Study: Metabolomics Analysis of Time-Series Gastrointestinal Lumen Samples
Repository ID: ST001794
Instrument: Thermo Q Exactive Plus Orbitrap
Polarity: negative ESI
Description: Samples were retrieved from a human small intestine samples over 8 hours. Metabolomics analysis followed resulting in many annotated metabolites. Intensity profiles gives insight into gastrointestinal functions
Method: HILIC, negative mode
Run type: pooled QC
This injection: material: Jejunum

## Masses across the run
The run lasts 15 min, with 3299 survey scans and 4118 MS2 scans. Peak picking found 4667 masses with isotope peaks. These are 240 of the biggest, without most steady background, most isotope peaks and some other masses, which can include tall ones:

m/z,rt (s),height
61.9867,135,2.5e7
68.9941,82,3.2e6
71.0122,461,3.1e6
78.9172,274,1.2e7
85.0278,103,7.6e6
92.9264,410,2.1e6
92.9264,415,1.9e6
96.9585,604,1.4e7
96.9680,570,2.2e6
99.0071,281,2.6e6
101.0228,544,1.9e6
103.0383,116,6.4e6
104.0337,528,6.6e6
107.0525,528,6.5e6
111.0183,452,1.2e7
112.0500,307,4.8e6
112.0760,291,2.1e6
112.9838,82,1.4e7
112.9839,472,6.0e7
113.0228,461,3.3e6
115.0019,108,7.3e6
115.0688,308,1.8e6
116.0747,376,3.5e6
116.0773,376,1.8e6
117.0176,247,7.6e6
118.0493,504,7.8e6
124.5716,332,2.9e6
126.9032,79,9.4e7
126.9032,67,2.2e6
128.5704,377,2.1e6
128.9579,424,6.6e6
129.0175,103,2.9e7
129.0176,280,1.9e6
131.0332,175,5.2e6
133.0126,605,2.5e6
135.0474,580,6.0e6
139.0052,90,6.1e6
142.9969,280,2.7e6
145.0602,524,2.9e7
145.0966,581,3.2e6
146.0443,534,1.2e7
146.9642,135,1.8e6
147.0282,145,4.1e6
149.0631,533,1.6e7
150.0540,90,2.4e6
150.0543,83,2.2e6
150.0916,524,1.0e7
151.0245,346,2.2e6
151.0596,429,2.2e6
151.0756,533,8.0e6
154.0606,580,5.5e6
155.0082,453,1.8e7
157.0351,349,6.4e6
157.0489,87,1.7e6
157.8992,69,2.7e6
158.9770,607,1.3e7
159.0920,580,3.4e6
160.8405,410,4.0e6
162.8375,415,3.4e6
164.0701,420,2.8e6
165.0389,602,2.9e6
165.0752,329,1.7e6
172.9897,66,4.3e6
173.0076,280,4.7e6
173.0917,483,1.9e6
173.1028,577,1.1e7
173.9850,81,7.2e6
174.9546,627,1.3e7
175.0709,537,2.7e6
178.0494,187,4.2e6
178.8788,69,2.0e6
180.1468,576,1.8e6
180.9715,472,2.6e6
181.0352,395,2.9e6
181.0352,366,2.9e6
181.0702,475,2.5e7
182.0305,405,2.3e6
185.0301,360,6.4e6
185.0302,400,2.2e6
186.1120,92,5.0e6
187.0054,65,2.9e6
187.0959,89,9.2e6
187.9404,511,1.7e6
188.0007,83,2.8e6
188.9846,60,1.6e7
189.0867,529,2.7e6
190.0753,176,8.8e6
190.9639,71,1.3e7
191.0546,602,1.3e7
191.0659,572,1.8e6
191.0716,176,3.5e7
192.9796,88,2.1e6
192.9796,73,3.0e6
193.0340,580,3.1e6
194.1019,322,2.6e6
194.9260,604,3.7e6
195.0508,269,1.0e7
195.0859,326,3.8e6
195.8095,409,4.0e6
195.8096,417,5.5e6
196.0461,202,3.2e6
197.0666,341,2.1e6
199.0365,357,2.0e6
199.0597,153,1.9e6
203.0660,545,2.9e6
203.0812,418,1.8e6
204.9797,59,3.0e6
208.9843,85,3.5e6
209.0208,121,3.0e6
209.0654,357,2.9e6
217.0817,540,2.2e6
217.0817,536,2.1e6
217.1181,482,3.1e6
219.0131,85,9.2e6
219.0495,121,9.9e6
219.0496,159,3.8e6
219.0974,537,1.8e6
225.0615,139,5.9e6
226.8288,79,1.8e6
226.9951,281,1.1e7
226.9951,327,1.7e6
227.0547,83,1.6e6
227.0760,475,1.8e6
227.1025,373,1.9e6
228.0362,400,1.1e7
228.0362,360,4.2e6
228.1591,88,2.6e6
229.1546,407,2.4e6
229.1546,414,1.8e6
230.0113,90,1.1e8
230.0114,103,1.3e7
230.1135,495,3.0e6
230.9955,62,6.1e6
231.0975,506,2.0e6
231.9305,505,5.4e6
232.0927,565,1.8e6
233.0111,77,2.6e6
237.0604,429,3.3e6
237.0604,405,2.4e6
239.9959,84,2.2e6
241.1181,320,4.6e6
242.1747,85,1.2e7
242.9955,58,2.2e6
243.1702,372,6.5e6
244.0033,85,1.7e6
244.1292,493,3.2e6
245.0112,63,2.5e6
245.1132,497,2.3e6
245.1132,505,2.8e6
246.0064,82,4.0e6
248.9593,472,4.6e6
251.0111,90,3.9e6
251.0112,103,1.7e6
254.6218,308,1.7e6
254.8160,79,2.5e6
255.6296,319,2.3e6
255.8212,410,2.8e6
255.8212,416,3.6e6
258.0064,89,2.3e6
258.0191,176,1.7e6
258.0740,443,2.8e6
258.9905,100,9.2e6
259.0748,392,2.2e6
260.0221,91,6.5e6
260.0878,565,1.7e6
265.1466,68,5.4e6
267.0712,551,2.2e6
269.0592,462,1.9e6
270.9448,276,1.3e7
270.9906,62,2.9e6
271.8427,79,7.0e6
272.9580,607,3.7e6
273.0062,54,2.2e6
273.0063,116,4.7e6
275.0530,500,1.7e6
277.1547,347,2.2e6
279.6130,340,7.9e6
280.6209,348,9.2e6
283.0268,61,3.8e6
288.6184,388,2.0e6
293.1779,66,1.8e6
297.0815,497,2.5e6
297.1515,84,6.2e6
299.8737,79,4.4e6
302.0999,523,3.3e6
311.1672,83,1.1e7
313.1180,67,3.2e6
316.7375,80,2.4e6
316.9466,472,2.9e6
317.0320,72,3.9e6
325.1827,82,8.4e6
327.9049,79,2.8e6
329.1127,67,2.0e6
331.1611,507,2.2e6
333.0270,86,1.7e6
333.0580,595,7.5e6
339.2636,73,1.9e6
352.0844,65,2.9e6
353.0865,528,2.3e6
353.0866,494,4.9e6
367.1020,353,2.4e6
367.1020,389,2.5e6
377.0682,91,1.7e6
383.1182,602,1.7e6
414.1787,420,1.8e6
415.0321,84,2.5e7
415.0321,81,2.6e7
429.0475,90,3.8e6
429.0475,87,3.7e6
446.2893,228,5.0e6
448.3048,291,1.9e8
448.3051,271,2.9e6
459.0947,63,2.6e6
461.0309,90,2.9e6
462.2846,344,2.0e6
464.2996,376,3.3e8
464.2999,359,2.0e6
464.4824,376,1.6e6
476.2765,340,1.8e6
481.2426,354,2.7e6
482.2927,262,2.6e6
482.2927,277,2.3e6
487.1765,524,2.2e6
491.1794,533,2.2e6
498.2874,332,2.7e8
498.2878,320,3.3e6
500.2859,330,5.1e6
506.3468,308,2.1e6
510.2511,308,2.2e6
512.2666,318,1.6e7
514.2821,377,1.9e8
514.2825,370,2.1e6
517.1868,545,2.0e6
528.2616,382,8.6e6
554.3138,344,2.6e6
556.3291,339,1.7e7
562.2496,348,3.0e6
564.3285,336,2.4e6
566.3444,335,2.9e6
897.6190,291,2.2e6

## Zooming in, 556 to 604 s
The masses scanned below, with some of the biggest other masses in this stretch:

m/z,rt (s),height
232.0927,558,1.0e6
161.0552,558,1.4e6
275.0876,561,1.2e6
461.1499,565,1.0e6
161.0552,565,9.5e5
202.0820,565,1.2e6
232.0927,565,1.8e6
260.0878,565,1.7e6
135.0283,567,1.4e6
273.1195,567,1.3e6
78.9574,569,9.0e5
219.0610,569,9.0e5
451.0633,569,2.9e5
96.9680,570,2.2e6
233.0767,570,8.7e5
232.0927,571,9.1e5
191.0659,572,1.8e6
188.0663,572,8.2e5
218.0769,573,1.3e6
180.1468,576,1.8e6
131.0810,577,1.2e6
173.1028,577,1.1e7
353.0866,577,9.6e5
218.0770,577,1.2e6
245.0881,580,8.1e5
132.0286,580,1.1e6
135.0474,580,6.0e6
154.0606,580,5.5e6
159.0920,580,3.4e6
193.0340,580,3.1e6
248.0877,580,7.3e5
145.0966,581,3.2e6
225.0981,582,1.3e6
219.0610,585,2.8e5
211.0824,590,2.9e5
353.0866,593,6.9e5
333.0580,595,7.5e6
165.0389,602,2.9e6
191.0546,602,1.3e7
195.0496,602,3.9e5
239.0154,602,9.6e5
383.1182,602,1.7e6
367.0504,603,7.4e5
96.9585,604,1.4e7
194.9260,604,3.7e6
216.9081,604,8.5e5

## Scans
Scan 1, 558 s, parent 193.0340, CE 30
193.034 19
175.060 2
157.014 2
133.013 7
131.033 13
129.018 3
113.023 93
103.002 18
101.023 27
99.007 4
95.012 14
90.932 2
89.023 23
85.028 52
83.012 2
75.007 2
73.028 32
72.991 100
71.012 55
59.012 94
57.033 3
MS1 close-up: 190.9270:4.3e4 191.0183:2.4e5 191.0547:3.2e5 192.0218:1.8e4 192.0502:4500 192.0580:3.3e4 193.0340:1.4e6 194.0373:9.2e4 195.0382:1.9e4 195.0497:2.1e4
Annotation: Composition C6H9O7-; not identified further. Likely class: Organooxygen compounds.
Peak formulas, by exact mass:
- 193.034: C6H9O7- (precursor)
- 133.013: C4H5O5- loss of C2H4O2
- 131.033: C5H7O4- loss of CH2O3
- 113.023: C5H5O3- loss of CH4O4
- 103.002: C3H3O4- loss of C3H6O3
- 101.023: C4H5O3- loss of C2H4O4
- 95.012: C5H3O2-
- 89.023: C3H5O3- loss of C3H4O4
- 85.028: C4H5O2- loss of C2H4O5
- 73.028: C3H5O2- loss of C3H4O5
- 72.991: C2HO3- loss of C4H8O4
- 71.012: C3H3O2- loss of C3H6O5
- 59.012: C2H3O2- loss of C4H6O5

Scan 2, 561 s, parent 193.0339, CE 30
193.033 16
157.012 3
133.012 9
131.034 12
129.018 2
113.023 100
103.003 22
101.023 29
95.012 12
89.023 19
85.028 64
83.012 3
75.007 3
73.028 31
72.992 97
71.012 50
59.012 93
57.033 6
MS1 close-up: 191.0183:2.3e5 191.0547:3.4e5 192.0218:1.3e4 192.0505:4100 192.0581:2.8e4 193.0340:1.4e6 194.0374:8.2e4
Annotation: Composition C6H9O7-; not identified further. Likely class: Organooxygen compounds.
Peak formulas, by exact mass:
- 193.033: C6H9O7- (precursor)
- 133.012: C4H5O5- loss of C2H4O2
- 131.034: C5H7O4- loss of CH2O3
- 113.023: C5H5O3- loss of CH4O4
- 103.003: C3H3O4- loss of C3H6O3
- 101.023: C4H5O3- loss of C2H4O4
- 95.012: C5H3O2-
- 89.023: C3H5O3- loss of C3H4O4
- 85.028: C4H5O2- loss of C2H4O5
- 73.028: C3H5O2- loss of C3H4O5
- 72.992: C2HO3- loss of C4H8O4
- 71.012: C3H3O2- loss of C3H6O5
- 59.012: C2H3O2- loss of C4H6O5
- 57.033: C3H5O- loss of C3H4O6

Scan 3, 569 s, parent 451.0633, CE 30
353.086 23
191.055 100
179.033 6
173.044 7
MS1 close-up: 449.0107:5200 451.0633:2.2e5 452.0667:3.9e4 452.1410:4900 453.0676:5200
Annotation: Formula candidates: C16H20O13P- 0.82; C17H16N4O9P- 0.18. Top candidate: [M-H]- of C16H21O13P. If C16H20O13P-: peaks explained: 353.086 C16H17O9-, 191.055 C7H11O6-, 179.033 C9H7O4-, 173.044 C7H9O5-. Precursor loses H3PO4 to 353.086.

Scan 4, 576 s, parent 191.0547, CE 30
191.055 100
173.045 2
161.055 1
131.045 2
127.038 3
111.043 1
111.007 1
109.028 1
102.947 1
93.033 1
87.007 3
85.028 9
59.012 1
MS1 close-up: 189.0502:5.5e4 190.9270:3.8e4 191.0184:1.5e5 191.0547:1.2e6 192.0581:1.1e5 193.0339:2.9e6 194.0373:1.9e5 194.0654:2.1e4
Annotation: [M-H]- of C7H12O6. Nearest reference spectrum Quinic acid, O=C(O)C1(O)CC(O)C(O)C(O)C1; the fit is partial, so an isomer is as likely. Belongs to Organic oxygen compounds > Organooxygen compounds.
Peak formulas, by exact mass:
- 191.055: C7H11O6- (precursor)
- 173.045: C7H9O5- loss of H2O
- 127.038: C6H7O3- loss of CH2O2 + H2O
- 111.043: C6H7O2- loss of CH4O4
- 109.028: C6H5O2-
- 93.033: C6H5O-
- 87.007: C3H3O3- loss of C4H8O3
- 85.028: C4H5O2- loss of C3H6O4
- 59.012: C2H3O2- loss of C5H8O4

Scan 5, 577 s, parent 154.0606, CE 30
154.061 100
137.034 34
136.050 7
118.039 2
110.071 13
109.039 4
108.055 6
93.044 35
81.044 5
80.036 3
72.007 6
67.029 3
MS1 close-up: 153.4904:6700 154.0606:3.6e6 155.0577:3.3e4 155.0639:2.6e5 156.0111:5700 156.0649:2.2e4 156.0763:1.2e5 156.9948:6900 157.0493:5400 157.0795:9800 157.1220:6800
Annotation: [M-H]-, C6H9N3O2, NC(Cc1c[nH]cn1)C(=O)O, histidine [level 2].
Peak formulas, by exact mass:
- 154.061: C6H8N3O2- (precursor)
- 137.034: C6H5N2O2- loss of NH3
- 136.050: C6H6N3O- loss of H2O
- 118.039: C6H4N3- loss of 2 H2O
- 110.071: C5H8N3- loss of CO2
- 109.039: C5H5N2O- loss of CH3NO
- 108.055: C5H6N3- loss of CH2O2
- 93.044: C5H5N2- loss of CH3NO2
- 81.044: C4H5N2- loss of C2H3NO2
- 72.007: C2H2NO2- loss of C4H6N2
- 67.029: C3H3N2- loss of C3H5NO2

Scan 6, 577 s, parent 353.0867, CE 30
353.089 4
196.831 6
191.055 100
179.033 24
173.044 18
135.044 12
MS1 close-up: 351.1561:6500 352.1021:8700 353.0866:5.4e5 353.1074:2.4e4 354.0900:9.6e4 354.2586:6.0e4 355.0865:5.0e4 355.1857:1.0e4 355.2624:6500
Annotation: Level 2: Chlorogenic Acid | C16H18O9 | [M-H]- | O=C(C=Cc1ccc(O)c(O)c1)OC1CC(O)(C(=O)O)CC(O)C1O Could also be Cryptochlorogenic acid (O=C(C=Cc1ccc(O)c(O)c1)OC1C(O)CC(O)(C(=O)O)CC1O).
Peak formulas, by exact mass:
- 191.055: C7H11O6- loss of C9H6O3
- 179.033: C9H7O4- loss of C7H10O5
- 173.044: C7H9O5- loss of C9H8O4
- 135.044: C8H7O2-

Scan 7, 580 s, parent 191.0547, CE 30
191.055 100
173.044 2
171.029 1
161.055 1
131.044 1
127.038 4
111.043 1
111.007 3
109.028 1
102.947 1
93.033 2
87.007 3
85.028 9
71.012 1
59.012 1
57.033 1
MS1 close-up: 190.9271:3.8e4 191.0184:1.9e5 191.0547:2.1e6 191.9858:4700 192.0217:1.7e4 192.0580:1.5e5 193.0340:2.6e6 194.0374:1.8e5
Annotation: [M-H]- of Quinic acid (C7H12O6); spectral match. O=C(O)C1(O)CC(O)C(O)C(O)C1. Class: Organic oxygen compounds / Organooxygen compounds.
Peak formulas, by exact mass:
- 191.055: C7H11O6- (precursor)
- 173.044: C7H9O5- loss of H2O
- 127.038: C6H7O3- loss of CH2O2 + H2O
- 111.043: C6H7O2- loss of CH4O4
- 109.028: C6H5O2-
- 93.033: C6H5O-
- 87.007: C3H3O3- loss of C4H8O3
- 85.028: C4H5O2- loss of C3H6O4
- 71.012: C3H3O2- loss of C4H8O4
- 59.012: C2H3O2- acetate or sugar cross-ring ion

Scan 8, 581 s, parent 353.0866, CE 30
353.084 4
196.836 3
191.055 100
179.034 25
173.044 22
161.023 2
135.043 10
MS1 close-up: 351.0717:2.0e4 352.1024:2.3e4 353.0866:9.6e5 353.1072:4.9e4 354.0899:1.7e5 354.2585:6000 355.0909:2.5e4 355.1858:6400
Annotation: [M-H]-, C16H18O9, O=C(C=Cc1ccc(O)c(O)c1)OC1CC(O)(C(=O)O)CC(O)C1O, Chlorogenic Acid [level 2] Alternative with the same formula: Cryptochlorogenic acid (O=C(C=Cc1ccc(O)c(O)c1)OC1C(O)CC(O)(C(=O)O)CC1O). (Organic oxygen compounds > Organooxygen compounds).
Peak formulas, by exact mass:
- 353.084: C16H17O9- (precursor)
- 191.055: C7H11O6- loss of C9H6O3
- 179.034: C9H7O4- loss of C7H10O5
- 173.044: C7H9O5- loss of C9H8O4
- 161.023: C9H5O3- loss of C7H12O6
- 135.043: C8H7O2-

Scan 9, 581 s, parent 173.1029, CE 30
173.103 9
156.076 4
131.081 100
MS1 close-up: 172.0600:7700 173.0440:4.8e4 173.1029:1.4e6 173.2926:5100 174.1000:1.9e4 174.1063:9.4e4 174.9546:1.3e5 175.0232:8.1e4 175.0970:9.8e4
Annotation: Composition C6H13N4O2-; not identified further. Likely class: Carboxylic acids and derivatives.
Peak formulas, by exact mass:
- 173.103: C6H13N4O2- (precursor)
- 156.076: C6H10N3O2- loss of NH3
- 131.081: C5H11N2O2- loss of CH2N2

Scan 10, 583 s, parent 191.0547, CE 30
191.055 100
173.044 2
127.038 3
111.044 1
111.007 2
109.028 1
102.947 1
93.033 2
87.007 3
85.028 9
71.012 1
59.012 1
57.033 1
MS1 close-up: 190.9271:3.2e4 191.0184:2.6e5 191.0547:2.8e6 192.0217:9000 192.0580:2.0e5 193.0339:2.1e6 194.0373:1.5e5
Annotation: C7H12O6, seen as [M-H]-. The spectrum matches Quinic acid, O=C(O)C1(O)CC(O)C(O)C(O)C1 (MSI level 2). (Organic oxygen compounds > Organooxygen compounds).
Peak formulas, by exact mass:
- 191.055: C7H11O6- (precursor)
- 173.044: C7H9O5- loss of H2O
- 127.038: C6H7O3- loss of CH2O2 + H2O
- 111.044: C6H7O2- loss of CH4O4
- 109.028: C6H5O2-
- 93.033: C6H5O-
- 87.007: C3H3O3- loss of C4H8O3
- 85.028: C4H5O2- loss of C3H6O4
- 71.012: C3H3O2- loss of C4H8O4
- 59.012: C2H3O2- acetate or sugar cross-ring ion

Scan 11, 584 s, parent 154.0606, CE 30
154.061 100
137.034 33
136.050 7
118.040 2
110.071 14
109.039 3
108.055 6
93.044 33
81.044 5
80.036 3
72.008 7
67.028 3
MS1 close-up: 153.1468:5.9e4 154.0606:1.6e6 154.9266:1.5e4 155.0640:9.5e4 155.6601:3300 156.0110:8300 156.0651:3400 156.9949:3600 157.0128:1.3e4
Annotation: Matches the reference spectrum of histidine. Formula C6H9N3O2, ion [M-H]-, structure [nH]1cnc(CC(N)C(=O)O)c1.
Peak formulas, by exact mass:
- 154.061: C6H8N3O2- (precursor)
- 137.034: C6H5N2O2- loss of NH3
- 136.050: C6H6N3O- loss of H2O
- 118.040: C6H4N3- loss of 2 H2O
- 110.071: C5H8N3- loss of CO2
- 109.039: C5H5N2O- loss of CH3NO
- 108.055: C5H6N3- loss of CH2O2
- 93.044: C5H5N2- loss of CH3NO2
- 81.044: C4H5N2- loss of C2H3NO2
- 72.008: C2H2NO2- loss of C4H6N2
- 67.028: C3H3N2- loss of C3H5NO2

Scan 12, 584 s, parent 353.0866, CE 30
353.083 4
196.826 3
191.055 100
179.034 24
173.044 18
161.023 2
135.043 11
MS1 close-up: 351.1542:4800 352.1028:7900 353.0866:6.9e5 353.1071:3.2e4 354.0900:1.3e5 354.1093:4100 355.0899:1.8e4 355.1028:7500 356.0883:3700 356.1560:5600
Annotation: C16H18O9, seen as [M-H]-. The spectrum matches Chlorogenic Acid, O=C(C=Cc1ccc(O)c(O)c1)OC1CC(O)(C(=O)O)CC(O)C1O (MSI level 2).
Peak formulas, by exact mass:
- 353.083: C16H17O9- (precursor)
- 191.055: C7H11O6- quinate
- 179.034: C9H7O4- caffeate
- 173.044: C7H9O5- loss of C9H8O4
- 161.023: C9H5O3- loss of C7H12O6
- 135.043: C8H7O2-

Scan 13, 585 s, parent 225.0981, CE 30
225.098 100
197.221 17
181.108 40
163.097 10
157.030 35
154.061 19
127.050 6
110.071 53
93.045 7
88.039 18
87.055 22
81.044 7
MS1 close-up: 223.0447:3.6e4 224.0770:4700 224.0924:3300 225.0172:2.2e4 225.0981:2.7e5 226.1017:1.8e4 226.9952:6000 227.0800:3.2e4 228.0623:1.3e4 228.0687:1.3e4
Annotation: Likely formula C9H14N4O3 ([M-H]-, ion C9H13N4O3-). Likely class: Carboxylic acids and derivatives.
Ranked candidates for C9H14N4O3 [M-H]-:
- Alanylhistidine, CC(N)C(=O)NC(Cc1cnc[nH]1)C(=O)O (42%)
- Carnosine, NCCC(=O)NC(Cc1cnc[nH]1)C(=O)O (34%)
- something else (24%)
Peak formulas, by exact mass:
- 225.098: C9H13N4O3- (precursor)
- 181.108: C8H13N4O- loss of CO2
- 163.097: C8H11N4- loss of CH2O3
- 154.061: C6H8N3O2- loss of C3H5NO
- 127.050: C5H7N2O2- loss of C4H6N2O
- 110.071: C5H8N3- loss of C4H5NO3
- 93.045: C5H5N2- loss of C4H8N2O3
- 88.039: C3H6NO2- loss of C6H7N3O
- 87.055: C3H7N2O- loss of C6H6N2O2
- 81.044: C4H5N2- loss of C5H8N2O3

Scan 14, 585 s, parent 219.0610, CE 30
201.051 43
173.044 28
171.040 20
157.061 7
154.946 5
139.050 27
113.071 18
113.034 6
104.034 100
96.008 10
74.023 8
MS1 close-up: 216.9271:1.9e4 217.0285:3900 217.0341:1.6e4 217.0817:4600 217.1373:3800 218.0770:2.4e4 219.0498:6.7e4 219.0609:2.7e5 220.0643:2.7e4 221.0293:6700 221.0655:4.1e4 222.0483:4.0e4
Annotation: Likely formula C7H12N2O6 ([M-H]-, ion C7H11N2O6-). Likely class: Carboxylic acids and derivatives.
Ranked candidates for C7H12N2O6 [M-H]-:
- Asp-Ser, NC(CC(=O)O)C(=O)NC(CO)C(=O)O (28%)
- beta-Aspartylserine, NC(CC(=O)NC(CO)C(=O)O)C(=O)O (4%)
- something else (68%)
Peak formulas, by exact mass:
- 201.051: C7H9N2O5- loss of H2O
- 171.040: C6H7N2O4- loss of CH4O2
- 157.061: C6H9N2O3- loss of CH2O3
- 139.050: C6H7N2O2- loss of CH4O4
- 113.071: C5H9N2O- loss of C2H2O5
- 113.034: C4H5N2O2- loss of C3H6O4
- 104.034: C3H6NO3- loss of C4H5NO3
- 96.008: C4H2NO2- loss of C3H9NO4
- 74.023: C2H4NO2- loss of C5H7NO4

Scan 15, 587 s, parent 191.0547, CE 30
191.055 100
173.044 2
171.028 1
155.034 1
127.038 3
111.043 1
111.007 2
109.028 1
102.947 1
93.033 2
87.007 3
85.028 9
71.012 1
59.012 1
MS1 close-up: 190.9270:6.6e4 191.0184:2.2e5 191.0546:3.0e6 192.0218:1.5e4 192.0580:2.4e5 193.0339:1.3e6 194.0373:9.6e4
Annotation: [M-H]-, C7H12O6, O=C(O)C1(O)CC(O)C(O)C(O)C1, Quinic acid [level 2].
Peak formulas, by exact mass:
- 191.055: C7H11O6- (precursor)
- 173.044: C7H9O5- loss of H2O
- 127.038: C6H7O3- loss of CH2O2 + H2O
- 111.043: C6H7O2- loss of CH4O4
- 109.028: C6H5O2-
- 93.033: C6H5O-
- 87.007: C3H3O3- loss of C4H8O3
- 85.028: C4H5O2- loss of C3H6O4
- 71.012: C3H3O2- loss of C4H8O4
- 59.012: C2H3O2- acetate or sugar cross-ring ion

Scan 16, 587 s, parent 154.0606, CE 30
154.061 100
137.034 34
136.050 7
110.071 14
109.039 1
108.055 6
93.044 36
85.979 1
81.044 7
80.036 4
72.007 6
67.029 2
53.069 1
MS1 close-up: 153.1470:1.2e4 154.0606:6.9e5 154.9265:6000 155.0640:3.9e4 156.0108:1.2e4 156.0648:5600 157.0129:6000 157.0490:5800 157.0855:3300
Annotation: [M-H]- of histidine (C6H9N3O2); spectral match. NC(Cc1c[nH]cn1)C(=O)O. Belongs to Organic acids and derivatives > Carboxylic acids and derivatives.
Peak formulas, by exact mass:
- 154.061: C6H8N3O2- (precursor)
- 137.034: C6H5N2O2- loss of NH3
- 136.050: C6H6N3O- loss of H2O
- 110.071: C5H8N3- loss of CO2
- 109.039: C5H5N2O- loss of CH3NO
- 108.055: C5H6N3- loss of CH2O2
- 93.044: C5H5N2- loss of CH3NO2
- 81.044: C4H5N2- loss of C2H3NO2
- 80.036: C4H4N2-•
- 72.007: C2H2NO2- loss of C4H6N2
- 67.029: C3H3N2- loss of C3H5NO2

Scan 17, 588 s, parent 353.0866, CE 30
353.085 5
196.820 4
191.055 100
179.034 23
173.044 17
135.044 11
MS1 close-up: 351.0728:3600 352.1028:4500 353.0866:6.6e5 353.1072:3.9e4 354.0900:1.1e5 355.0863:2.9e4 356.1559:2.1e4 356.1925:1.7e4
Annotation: C16H18O9, seen as [M-H]-. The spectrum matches Chlorogenic Acid, O=C(C=Cc1ccc(O)c(O)c1)OC1CC(O)(C(=O)O)CC(O)C1O (MSI level 2).
Peak formulas, by exact mass:
- 353.085: C16H17O9- (precursor)
- 191.055: C7H11O6- quinate
- 179.034: C9H7O4- caffeate
- 173.044: C7H9O5- loss of C9H8O4
- 135.044: C8H7O2-

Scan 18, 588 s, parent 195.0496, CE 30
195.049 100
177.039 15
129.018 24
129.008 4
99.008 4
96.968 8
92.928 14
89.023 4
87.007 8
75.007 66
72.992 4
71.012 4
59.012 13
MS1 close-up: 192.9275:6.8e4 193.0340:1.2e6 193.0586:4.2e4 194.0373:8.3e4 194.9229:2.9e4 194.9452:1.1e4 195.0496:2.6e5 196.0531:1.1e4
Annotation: [M-H]- of C6H12O7. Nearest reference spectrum Gluconic acid, OC(=O)C(O)C(O)C(O)C(O)CO; the fit is partial, so an isomer is as likely.
Peak formulas, by exact mass:
- 195.049: C6H11O7- (precursor)
- 177.039: C6H9O6- loss of H2O
- 129.018: C5H5O4-
- 99.008: C4H3O3-
- 89.023: C3H5O3- loss of C3H6O4
- 87.007: C3H3O3- loss of C3H8O4
- 75.007: C2H3O3- loss of C4H8O4
- 72.992: C2HO3- loss of C4H10O4
- 71.012: C3H3O2- loss of C3H8O5
- 59.012: C2H3O2- loss of C4H8O5

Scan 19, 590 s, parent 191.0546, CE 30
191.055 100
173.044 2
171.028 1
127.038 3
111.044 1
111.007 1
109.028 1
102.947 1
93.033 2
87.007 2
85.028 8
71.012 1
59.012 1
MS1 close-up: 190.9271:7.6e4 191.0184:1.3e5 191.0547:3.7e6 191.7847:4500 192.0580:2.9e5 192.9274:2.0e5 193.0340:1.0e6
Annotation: C7H12O6, seen as [M-H]-. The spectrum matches Quinic acid, O=C(O)C1(O)CC(O)C(O)C(O)C1 (MSI level 2). Belongs to Organic oxygen compounds / Organooxygen compounds.
Peak formulas, by exact mass:
- 191.055: C7H11O6- (precursor)
- 173.044: C7H9O5- loss of H2O
- 127.038: C6H7O3- loss of CH2O2 + H2O
- 111.044: C6H7O2- loss of CH4O4
- 109.028: C6H5O2-
- 93.033: C6H5O-
- 87.007: C3H3O3- loss of C4H8O3
- 85.028: C4H5O2- loss of C3H6O4
- 71.012: C3H3O2- loss of C4H8O4
- 59.012: C2H3O2- acetate or sugar cross-ring ion

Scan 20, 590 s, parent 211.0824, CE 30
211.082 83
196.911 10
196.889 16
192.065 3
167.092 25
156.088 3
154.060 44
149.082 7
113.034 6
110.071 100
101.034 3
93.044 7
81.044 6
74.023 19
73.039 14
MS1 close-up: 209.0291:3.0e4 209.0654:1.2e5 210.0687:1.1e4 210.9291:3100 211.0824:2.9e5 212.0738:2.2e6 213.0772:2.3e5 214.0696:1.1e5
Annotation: Composition C8H11N4O3-; not identified further. Likely class: Carboxylic acids and derivatives.
Peak formulas, by exact mass:
- 211.082: C8H11N4O3- (precursor)
- 167.092: C7H11N4O- loss of CO2
- 154.060: C6H8N3O2- loss of C2H3NO
- 149.082: C7H9N4- loss of CH2O3
- 113.034: C4H5N2O2- loss of C4H6N2O
- 110.071: C5H8N3- loss of C3H3NO3
- 93.044: C5H5N2- loss of C3H6N2O3
- 81.044: C4H5N2- loss of C4H6N2O3
- 74.023: C2H4NO2- loss of C6H7N3O
- 73.039: C2H5N2O- loss of C6H6N2O2

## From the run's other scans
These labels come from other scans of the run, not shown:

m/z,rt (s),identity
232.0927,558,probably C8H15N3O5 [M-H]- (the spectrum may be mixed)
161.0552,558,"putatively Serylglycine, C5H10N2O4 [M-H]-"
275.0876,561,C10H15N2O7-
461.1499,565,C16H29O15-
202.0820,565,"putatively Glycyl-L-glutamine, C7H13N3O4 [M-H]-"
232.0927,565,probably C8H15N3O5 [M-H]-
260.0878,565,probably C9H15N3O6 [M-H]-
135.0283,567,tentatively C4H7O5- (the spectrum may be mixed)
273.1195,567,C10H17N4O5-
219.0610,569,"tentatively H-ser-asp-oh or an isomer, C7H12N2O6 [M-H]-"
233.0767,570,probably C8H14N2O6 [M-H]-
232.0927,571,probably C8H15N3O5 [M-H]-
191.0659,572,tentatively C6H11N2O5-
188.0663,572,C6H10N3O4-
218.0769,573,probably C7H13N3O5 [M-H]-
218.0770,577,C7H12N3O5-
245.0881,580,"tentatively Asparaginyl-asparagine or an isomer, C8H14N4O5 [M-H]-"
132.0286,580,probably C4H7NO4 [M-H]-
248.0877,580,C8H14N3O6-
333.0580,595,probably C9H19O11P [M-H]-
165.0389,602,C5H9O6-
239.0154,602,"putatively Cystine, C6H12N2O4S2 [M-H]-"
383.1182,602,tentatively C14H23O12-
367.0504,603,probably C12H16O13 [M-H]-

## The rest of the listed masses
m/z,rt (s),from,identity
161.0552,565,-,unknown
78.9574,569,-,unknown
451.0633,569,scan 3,unknown
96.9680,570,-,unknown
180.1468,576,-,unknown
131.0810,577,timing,probably an in-source fragment of the molecule that gives 173.1028 (C6H13N4O2-)
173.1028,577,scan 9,C6H13N4O2-
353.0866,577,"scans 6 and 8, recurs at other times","putatively Chlorogenic Acid or an isomer, C16H18O9 [M-H]- (perhaps background, or a peak's tail)"
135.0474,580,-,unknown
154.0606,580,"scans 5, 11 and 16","putatively histidine, C6H9N3O2 [M-H]-"
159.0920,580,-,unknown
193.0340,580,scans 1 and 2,C6H9O7-
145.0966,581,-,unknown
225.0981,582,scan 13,probably C9H14N4O3 [M-H]-
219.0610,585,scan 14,probably C7H12N2O6 [M-H]-
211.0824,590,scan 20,C8H11N4O3-
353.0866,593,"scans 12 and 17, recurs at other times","putatively Chlorogenic Acid, C16H18O9 [M-H]- (perhaps background, or a peak's tail)"
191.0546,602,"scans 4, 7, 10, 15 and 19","putatively Quinic acid, C7H12O6 [M-H]-"
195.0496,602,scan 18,"tentatively Gluconic acid or an isomer, C6H12O7 [M-H]-"
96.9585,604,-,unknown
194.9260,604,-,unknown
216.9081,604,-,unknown